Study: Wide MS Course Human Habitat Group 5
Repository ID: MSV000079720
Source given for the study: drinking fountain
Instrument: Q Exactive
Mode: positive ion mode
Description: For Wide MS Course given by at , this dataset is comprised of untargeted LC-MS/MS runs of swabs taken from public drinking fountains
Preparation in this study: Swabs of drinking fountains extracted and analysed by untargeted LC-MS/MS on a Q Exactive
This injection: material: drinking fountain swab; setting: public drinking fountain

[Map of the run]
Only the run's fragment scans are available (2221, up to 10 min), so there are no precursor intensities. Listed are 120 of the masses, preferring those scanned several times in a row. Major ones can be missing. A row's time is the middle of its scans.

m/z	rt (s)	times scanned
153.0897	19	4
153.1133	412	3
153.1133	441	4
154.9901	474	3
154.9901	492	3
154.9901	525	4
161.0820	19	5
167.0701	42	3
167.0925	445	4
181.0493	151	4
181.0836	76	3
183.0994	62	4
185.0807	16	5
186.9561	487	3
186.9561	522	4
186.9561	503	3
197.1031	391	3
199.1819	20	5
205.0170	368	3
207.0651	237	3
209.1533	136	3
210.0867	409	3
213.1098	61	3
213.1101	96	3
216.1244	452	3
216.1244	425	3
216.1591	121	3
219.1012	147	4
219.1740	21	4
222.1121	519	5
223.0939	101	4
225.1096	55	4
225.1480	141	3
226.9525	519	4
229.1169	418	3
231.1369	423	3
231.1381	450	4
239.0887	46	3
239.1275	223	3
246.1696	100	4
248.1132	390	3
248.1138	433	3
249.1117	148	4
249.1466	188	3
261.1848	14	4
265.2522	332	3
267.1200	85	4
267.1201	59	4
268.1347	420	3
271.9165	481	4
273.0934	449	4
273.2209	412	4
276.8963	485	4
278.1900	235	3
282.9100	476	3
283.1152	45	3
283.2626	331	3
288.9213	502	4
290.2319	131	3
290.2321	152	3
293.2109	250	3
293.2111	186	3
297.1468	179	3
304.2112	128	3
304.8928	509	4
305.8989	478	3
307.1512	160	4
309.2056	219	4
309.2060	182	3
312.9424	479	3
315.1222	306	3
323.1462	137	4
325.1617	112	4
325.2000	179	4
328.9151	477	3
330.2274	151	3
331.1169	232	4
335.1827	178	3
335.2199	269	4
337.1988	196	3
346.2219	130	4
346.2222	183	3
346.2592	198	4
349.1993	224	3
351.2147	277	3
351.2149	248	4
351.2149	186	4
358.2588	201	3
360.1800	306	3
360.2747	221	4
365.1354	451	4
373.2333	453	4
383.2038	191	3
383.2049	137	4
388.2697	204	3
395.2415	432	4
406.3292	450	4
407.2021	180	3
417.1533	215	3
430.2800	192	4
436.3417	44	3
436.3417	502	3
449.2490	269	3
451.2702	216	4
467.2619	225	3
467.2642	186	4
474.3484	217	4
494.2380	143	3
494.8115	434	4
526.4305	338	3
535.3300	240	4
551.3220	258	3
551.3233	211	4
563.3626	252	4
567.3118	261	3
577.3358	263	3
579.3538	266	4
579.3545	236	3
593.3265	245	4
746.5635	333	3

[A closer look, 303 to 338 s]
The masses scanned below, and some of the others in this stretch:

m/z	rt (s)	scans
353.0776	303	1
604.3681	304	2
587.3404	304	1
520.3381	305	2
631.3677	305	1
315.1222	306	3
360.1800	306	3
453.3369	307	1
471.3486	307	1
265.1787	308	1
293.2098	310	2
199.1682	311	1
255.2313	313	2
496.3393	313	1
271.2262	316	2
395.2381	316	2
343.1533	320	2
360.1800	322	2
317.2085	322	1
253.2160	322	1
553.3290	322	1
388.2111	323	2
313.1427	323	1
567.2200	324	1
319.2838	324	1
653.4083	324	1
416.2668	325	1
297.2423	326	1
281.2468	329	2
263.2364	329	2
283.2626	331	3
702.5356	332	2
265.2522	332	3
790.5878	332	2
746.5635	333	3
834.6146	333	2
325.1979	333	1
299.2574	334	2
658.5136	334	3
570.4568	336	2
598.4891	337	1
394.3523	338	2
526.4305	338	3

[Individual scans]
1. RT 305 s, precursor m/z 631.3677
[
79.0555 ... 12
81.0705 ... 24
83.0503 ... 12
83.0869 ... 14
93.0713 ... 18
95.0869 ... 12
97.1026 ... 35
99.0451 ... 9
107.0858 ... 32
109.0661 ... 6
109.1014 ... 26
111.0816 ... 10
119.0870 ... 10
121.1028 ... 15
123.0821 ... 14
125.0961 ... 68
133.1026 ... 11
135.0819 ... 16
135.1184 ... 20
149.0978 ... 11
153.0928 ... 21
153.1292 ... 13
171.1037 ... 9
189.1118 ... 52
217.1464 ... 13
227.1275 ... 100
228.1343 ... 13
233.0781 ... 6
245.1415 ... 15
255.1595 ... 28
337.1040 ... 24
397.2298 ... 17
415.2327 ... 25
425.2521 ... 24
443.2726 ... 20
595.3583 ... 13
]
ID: The ion is C32H55O12+. This ion alone may not settle the call.
Assigned peaks: 81.0705 = C6H9+; 99.0451 = C5H7O2+; 107.0858 = C8H11+; 109.1014 = C8H13+; 189.1118 = C9H17O4+; 227.1275 = C12H19O4+; 255.1595 = C14H23O4+; 415.2327 = C21H35O8+; 425.2521 = C23H37O7+

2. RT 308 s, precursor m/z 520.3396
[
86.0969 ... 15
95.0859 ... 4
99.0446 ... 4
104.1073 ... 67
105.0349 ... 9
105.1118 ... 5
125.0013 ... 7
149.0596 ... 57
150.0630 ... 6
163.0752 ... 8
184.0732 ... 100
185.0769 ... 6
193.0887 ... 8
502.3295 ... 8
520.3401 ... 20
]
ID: LPC 18:2, C26H50NO7P, [M+H]+; lysophosphatidylcholine by its class-specific fragments. Double-bond position and branching are not determined.
Assigned peaks: 86.0969 = C5H12N+; 104.1073 = C5H14NO+; 149.0596 = C9H9O2+; 163.0752 = C10H11O2+; 184.0732 = C5H15NO4P+; 502.3295 = C26H49NO6P+; 520.3401 = C26H51NO7P+ precursor

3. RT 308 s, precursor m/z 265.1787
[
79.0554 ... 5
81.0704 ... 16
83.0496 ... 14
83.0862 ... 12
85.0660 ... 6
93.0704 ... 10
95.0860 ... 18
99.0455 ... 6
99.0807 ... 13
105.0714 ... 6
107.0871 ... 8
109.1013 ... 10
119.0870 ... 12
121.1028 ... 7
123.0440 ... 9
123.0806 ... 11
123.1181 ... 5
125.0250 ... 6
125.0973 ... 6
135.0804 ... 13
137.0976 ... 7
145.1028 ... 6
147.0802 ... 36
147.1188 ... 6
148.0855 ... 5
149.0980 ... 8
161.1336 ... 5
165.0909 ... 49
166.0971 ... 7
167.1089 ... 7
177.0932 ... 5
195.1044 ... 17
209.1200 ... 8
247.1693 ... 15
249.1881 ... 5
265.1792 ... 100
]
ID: The ion is C16H25O3+.
Assigned peaks: 81.0704 = C6H9+; 83.0496 = C5H7O+; 83.0862 = C6H11+; 93.0704 = C7H9+; 95.0860 = C7H11+; 99.0807 = C6H11O+; 109.1013 = C8H13+; 123.0440 = C7H7O2+; 135.0804 = C9H11O+; 147.0802 = C10H11O+; 161.1336 = C12H17+; 165.0909 = C10H13O2+; 247.1693 = C16H23O2+; 265.1792 = C16H25O3+ precursor

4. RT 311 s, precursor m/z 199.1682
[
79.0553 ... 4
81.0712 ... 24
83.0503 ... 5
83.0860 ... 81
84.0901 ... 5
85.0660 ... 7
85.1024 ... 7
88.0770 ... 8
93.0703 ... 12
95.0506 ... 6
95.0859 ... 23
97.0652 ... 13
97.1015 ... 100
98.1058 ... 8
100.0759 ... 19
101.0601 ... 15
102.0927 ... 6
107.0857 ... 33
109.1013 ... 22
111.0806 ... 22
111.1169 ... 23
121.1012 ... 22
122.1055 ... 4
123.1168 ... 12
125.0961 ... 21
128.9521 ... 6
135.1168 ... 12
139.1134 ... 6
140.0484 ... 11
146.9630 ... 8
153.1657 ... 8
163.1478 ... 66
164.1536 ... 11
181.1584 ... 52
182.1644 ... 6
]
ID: The ion is C12H23O2+.
Assigned peaks: 83.0860 = C6H11+; 93.0703 = C7H9+; 95.0859 = C7H11+; 97.0652 = C6H9O+; 97.1015 = C7H13+; 101.0601 = C5H9O2+; 107.0857 = C8H11+; 109.1013 = C8H13+; 111.0806 = C7H11O+; 111.1169 = C8H15+; 121.1012 = C9H13+; 123.1168 = C9H15+; 135.1168 = C10H15+; 163.1478 = C12H19+; 181.1584 = C12H21O+

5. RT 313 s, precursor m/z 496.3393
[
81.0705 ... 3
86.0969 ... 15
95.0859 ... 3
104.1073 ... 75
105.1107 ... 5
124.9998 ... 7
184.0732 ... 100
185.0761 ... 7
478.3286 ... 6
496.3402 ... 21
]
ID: [M+H]+ of LPC 16:0, C24H50NO7P (rule-based lipid annotation).
Assigned peaks: 86.0969 = C5H12N+; 104.1073 = C5H14NO+; 124.9998 = C2H6O4P+; 184.0732 = C5H15NO4P+; 478.3286 = C24H49NO6P+; 496.3402 = C24H51NO7P+ precursor

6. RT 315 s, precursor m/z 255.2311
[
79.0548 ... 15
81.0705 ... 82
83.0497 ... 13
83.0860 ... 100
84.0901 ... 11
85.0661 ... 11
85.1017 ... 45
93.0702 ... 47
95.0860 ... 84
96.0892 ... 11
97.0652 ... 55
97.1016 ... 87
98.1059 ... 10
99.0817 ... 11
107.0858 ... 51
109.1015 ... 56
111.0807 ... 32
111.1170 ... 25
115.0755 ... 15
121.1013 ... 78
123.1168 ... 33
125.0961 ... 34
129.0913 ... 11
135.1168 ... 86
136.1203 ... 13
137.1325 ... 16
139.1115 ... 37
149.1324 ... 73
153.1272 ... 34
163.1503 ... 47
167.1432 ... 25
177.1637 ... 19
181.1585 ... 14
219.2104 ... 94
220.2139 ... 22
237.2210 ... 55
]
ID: The ion is C16H31O2+.
Assigned peaks: 79.0548 = C6H7+; 81.0705 = C6H9+; 83.0497 = C5H7O+; 83.0860 = C6H11+; 85.1017 = C6H13+; 93.0702 = C7H9+; 95.0860 = C7H11+; 97.0652 = C6H9O+; 97.1016 = C7H13+; 107.0858 = C8H11+; 109.1015 = C8H13+; 111.0807 = C7H11O+; 111.1170 = C8H15+; 115.0755 = C6H11O2+; 121.1013 = C9H13+; 123.1168 = C9H15+; 129.0913 = C7H13O2+; 135.1168 = C10H15+; 137.1325 = C10H17+; 139.1115 = C9H15O+; 153.1272 = C10H17O+; 167.1432 = C11H19O+; 177.1637 = C13H21+; 181.1585 = C12H21O+; 219.2104 = C16H27+; 237.2210 = C16H29O+

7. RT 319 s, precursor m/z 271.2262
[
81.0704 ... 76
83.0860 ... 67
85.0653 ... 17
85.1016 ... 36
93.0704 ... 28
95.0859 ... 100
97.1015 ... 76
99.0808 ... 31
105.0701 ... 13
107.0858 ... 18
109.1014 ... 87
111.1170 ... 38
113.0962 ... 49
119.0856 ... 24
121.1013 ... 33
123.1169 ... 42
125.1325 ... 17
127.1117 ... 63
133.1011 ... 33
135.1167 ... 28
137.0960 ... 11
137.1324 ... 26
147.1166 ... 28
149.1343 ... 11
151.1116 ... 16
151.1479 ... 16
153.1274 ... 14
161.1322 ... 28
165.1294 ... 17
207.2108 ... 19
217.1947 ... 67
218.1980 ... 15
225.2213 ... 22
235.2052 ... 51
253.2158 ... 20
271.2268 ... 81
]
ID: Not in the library, but it fragments like 12-Hydroxy lauric acid (O=C(O)CCCCCCCCCCCO) offset by +54.0470 = +C4H6. Formula C16H30O3, [M+H]+. The scaffold is a hypothesis.
Assigned peaks: 81.0704 = C6H9+; 83.0860 = C6H11+; 85.0653 = C5H9O+; 85.1016 = C6H13+; 93.0704 = C7H9+; 95.0859 = C7H11+; 97.1015 = C7H13+; 99.0808 = C6H11O+; 107.0858 = C8H11+; 109.1014 = C8H13+; 111.1170 = C8H15+; 113.0962 = C7H13O+; 121.1013 = C9H13+; 123.1169 = C9H15+; 125.1325 = C9H17+; 127.1117 = C8H15O+; 133.1011 = C10H13+; 135.1167 = C10H15+; 137.0960 = C9H13O+; 137.1324 = C10H17+; 147.1166 = C11H15+; 151.1479 = C11H19+; 153.1274 = C10H17O+; 217.1947 = C16H25+; 235.2052 = C16H27O+; 253.2158 = C16H29O2+; 271.2268 = C16H31O3+ precursor

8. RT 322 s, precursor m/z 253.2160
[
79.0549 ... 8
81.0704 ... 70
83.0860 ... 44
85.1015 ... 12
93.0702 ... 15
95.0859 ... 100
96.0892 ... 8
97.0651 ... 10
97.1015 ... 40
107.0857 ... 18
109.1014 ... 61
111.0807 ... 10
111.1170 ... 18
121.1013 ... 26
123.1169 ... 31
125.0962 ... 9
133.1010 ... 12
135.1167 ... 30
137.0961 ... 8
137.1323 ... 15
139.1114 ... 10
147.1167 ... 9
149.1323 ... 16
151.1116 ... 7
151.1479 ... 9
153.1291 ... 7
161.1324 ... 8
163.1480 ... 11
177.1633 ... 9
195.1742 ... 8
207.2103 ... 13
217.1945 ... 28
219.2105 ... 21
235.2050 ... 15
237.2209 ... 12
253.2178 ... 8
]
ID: The ion is C16H29O2+.
Assigned peaks: 79.0549 = C6H7+; 81.0704 = C6H9+; 83.0860 = C6H11+; 85.1015 = C6H13+; 93.0702 = C7H9+; 95.0859 = C7H11+; 97.0651 = C6H9O+; 97.1015 = C7H13+; 107.0857 = C8H11+; 109.1014 = C8H13+; 111.0807 = C7H11O+; 111.1170 = C8H15+; 121.1013 = C9H13+; 123.1169 = C9H15+; 133.1010 = C10H13+; 135.1167 = C10H15+; 137.0961 = C9H13O+; 137.1323 = C10H17+; 139.1114 = C9H15O+; 149.1323 = C11H17+; 151.1116 = C10H15O+; 151.1479 = C11H19+; 163.1480 = C12H19+; 177.1633 = C13H21+; 195.1742 = C13H23O+; 207.2103 = C15H27+; 217.1945 = C16H25+; 235.2050 = C16H27O+; 253.2178 = C16H29O2+ precursor

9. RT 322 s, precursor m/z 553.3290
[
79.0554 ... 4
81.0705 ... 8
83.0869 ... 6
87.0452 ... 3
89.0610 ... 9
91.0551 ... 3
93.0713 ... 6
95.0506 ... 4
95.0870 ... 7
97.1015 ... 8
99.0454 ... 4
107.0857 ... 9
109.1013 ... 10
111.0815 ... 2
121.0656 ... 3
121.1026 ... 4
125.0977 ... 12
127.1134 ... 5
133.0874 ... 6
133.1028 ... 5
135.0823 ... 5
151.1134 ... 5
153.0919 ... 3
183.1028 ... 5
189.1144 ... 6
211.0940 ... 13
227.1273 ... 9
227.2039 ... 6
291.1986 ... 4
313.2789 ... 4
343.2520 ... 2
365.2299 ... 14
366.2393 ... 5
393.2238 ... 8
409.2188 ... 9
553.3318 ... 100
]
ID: Small ions: 153.0919 C9H13O2+, 121.0656 C8H9O+, 109.1013 C8H13+, 107.0857 C8H11+, 97.1015 C7H13+, 91.0551 C7H7+, 81.0705 C6H9+. Possible markers: 91.0551 (benzyl or tropylium). Formula: undetermined. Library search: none.

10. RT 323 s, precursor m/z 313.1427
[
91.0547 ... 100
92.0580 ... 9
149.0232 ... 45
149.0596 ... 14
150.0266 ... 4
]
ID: The ion is C19H21O4+.
Assigned peaks: 91.0547 = C7H7+; 149.0232 = C8H5O3+; 149.0596 = C9H9O2+

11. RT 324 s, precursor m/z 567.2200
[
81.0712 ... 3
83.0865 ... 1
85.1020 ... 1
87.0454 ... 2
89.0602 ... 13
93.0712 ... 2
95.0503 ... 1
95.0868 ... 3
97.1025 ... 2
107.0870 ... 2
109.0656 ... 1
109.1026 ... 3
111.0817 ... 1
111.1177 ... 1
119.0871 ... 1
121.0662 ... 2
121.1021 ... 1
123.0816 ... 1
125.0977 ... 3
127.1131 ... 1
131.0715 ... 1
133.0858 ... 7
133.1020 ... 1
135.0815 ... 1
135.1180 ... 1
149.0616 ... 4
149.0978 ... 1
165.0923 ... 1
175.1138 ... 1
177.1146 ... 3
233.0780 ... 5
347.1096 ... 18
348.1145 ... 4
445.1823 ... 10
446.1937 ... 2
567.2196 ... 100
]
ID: C29H36NaO10+; most likely C29H36O10 as [M+Na]+. No structure assigned.
Assigned peaks: 83.0865 = C6H11+; 85.1020 = C6H13+; 89.0602 = C4H9O2+; 95.0503 = C6H7O+; 109.0656 = C7H9O+; 111.1177 = C8H15+; 121.1021 = C9H13+; 133.0858 = C6H13O3+; 133.1020 = C10H13+; 135.0815 = C9H11O+; 135.1180 = C10H15+; 233.0780 = C11H14NaO4+; 347.1096 = C16H20NaO7+; 445.1823 = C22H30NaO8+; 567.2196 = C29H36NaO10+ precursor
Candidates for C29H36O10 [M+Na]+, with the chance of each: 10-Deacetylbaccatin III, CC(=O)OC12COC1CC(O)C1(C)C(=O)C(O)C3=C(C)C(O)CC(O)(C(OC(=O)c4ccccc4)C21)C3(C)C 0.45; C=C(C)C12OC3(C)OC1C1C(O)C(C)(O)C(O)C4(O)C(O)C(C)=CC4C1(O3)C(C)C2OC(=O)c1ccccc1 0.07; none of these 0.48

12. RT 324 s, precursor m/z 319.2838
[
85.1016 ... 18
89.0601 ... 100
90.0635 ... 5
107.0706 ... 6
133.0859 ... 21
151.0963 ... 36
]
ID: Tentative: Triethylene Glycol Monododecyl Ether (C18H38O4, [M+H]+), CCCCCCCCCCCCOCCOCCOCCO, or a close isomer. Chain isomers are possible.
Assigned peaks: 85.1016 = C6H13+; 107.0706 = C4H11O3+; 151.0963 = C6H15O4+

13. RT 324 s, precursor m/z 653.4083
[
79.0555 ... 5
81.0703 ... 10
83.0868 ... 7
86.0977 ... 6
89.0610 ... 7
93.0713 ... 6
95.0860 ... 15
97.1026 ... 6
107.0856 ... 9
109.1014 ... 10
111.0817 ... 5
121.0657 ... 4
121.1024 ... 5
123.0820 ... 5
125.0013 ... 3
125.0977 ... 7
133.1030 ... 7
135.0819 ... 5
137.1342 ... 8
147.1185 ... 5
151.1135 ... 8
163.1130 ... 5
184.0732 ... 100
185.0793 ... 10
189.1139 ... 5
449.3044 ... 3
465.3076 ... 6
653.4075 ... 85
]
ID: Small ions: 109.1014 C8H13+, 107.0856 C8H11+, 95.0860 C7H11+, 81.0703 C6H9+. Formula: undetermined. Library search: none.

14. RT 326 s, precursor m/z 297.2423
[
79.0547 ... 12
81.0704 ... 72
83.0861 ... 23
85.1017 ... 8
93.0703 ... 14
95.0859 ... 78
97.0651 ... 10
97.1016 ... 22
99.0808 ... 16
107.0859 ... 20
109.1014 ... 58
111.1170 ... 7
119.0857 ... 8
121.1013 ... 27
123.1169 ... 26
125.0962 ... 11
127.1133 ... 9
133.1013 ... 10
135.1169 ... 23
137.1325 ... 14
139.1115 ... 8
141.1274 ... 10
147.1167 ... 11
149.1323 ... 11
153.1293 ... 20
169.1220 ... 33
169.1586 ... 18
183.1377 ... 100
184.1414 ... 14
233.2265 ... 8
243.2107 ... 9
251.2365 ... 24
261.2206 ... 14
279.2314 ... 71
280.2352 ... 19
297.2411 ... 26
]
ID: The ion is C18H33O3+.
Assigned peaks: 79.0547 = C6H7+; 81.0704 = C6H9+; 83.0861 = C6H11+; 85.1017 = C6H13+; 93.0703 = C7H9+; 95.0859 = C7H11+; 97.0651 = C6H9O+; 97.1016 = C7H13+; 99.0808 = C6H11O+; 107.0859 = C8H11+; 109.1014 = C8H13+; 111.1170 = C8H15+; 119.0857 = C9H11+; 121.1013 = C9H13+; 123.1169 = C9H15+; 133.1013 = C10H13+; 135.1169 = C10H15+; 137.1325 = C10H17+; 139.1115 = C9H15O+; 141.1274 = C9H17O+; 147.1167 = C11H15+; 149.1323 = C11H17+; 169.1220 = C10H17O2+; 169.1586 = C11H21O+; 183.1377 = C11H19O2+; 233.2265 = C17H29+; 243.2107 = C18H27+; 251.2365 = C17H31O+; 261.2206 = C18H29O+; 279.2314 = C18H31O2+; 297.2411 = C18H33O3+ precursor

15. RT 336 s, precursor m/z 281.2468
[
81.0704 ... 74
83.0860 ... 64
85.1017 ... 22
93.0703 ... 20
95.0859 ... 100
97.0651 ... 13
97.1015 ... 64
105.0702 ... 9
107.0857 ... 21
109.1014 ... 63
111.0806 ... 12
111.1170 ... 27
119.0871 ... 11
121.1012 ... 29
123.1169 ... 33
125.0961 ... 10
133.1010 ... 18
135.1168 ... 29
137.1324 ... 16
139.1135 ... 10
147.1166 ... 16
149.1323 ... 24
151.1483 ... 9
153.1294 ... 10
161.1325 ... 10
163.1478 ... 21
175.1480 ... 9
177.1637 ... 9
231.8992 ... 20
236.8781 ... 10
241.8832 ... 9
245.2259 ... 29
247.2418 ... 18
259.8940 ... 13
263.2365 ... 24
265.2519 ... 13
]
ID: The ion is C18H33O2+. Likely class: Fatty Acyls.
Assigned peaks: 81.0704 = C6H9+; 83.0860 = C6H11+; 85.1017 = C6H13+; 93.0703 = C7H9+; 95.0859 = C7H11+; 97.0651 = C6H9O+; 97.1015 = C7H13+; 105.0702 = C8H9+; 107.0857 = C8H11+; 109.1014 = C8H13+; 111.0806 = C7H11O+; 111.1170 = C8H15+; 121.1012 = C9H13+; 123.1169 = C9H15+; 133.1010 = C10H13+; 135.1168 = C10H15+; 137.1324 = C10H17+; 147.1166 = C11H15+; 149.1323 = C11H17+; 151.1483 = C11H19+; 163.1478 = C12H19+; 177.1637 = C13H21+; 245.2259 = C18H29+; 263.2365 = C18H31O+

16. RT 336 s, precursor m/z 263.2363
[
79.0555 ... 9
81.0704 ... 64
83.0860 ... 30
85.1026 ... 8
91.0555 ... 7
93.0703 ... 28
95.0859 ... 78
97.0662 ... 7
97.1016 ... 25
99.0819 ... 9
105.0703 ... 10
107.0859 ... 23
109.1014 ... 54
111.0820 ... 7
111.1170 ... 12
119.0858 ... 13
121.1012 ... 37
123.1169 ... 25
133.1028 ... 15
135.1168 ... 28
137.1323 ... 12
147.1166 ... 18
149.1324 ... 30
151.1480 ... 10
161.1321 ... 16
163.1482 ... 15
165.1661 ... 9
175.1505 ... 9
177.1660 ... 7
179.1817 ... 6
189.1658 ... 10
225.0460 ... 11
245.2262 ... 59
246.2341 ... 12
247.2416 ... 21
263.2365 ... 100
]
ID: The ion is C18H31O+.
Assigned peaks: 81.0704 = C6H9+; 83.0860 = C6H11+; 93.0703 = C7H9+; 95.0859 = C7H11+; 97.1016 = C7H13+; 105.0703 = C8H9+; 107.0859 = C8H11+; 109.1014 = C8H13+; 111.1170 = C8H15+; 119.0858 = C9H11+; 121.1012 = C9H13+; 123.1169 = C9H15+; 135.1168 = C10H15+; 137.1323 = C10H17+; 147.1166 = C11H15+; 149.1324 = C11H17+; 151.1480 = C11H19+; 161.1321 = C12H17+; 163.1482 = C12H19+; 245.2262 = C18H29+; 246.2341 = C18H30+•; 263.2365 = C18H31O+ precursor

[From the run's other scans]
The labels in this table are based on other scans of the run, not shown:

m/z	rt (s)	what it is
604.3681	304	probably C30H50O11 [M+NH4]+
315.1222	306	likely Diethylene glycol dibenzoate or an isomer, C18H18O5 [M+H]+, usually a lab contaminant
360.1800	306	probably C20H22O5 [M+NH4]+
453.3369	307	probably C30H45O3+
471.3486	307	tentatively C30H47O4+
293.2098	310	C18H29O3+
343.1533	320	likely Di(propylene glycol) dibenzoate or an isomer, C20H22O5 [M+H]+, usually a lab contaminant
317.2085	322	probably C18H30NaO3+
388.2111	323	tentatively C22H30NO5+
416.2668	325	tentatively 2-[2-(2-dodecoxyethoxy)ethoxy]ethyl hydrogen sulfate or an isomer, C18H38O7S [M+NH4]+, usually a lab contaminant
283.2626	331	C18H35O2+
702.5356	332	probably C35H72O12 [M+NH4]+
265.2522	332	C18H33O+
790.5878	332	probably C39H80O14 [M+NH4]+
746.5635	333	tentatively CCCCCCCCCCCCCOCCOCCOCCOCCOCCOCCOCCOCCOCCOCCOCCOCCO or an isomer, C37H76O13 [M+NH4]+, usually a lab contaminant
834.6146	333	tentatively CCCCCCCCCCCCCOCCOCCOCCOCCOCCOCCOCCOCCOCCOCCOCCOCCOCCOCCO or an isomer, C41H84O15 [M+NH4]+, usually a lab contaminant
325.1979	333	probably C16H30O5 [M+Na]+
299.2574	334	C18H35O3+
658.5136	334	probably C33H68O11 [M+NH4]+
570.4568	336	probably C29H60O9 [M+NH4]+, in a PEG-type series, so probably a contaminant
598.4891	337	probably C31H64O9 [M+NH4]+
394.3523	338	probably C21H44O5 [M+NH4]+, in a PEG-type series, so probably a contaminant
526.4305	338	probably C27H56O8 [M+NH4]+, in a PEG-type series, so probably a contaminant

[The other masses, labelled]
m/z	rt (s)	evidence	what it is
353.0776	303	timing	probably [M+K]+ of the molecule that gives 315.1222 (likely Diethylene glycol dibenzoate or an isomer), usually a lab contaminant
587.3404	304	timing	probably [M+H]+ of the molecule that gives 604.3681 (C30H50O11)
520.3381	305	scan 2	LPC 18:2, C26H50NO7P [M+H]+
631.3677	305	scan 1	probably C32H55O12+
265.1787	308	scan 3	C16H25O3+
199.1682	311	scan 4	C12H23O2+
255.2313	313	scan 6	C16H31O2+
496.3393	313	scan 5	LPC 16:0, C24H50NO7P [M+H]+
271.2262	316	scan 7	probably C16H30O3 [M+H]+
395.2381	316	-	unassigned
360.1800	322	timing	probably [M+NH4]+ of the molecule that gives 343.1533 (likely Di(propylene glycol) dibenzoate or an isomer), usually a lab contaminant
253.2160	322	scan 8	C16H29O2+
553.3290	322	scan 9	unassigned
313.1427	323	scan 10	C19H21O4+
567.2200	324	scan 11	probably C29H36O10 [M+Na]+
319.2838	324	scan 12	tentatively Triethylene Glycol Monododecyl Ether or an isomer, C18H38O4 [M+H]+, usually a lab contaminant
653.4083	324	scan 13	unassigned
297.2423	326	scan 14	C18H33O3+
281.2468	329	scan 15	C18H33O2+
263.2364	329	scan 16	C18H31O+

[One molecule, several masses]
- At 304 s, 2 masses probably come from one molecule, C30H50O11: 604.3681 [M+NH4]+ and 587.3404 [M+H]+.
- At 306 s, 2 masses probably come from one molecule, likely Diethylene glycol dibenzoate or an isomer (C18H18O5), usually a lab contaminant: 315.1222 [M+H]+ and 353.0776 [M+K]+.
- At 320 s, 2 masses probably come from one molecule, likely Di(propylene glycol) dibenzoate or an isomer (C20H22O5), usually a lab contaminant: 343.1533 [M+H]+ and 360.1800 [M+NH4]+.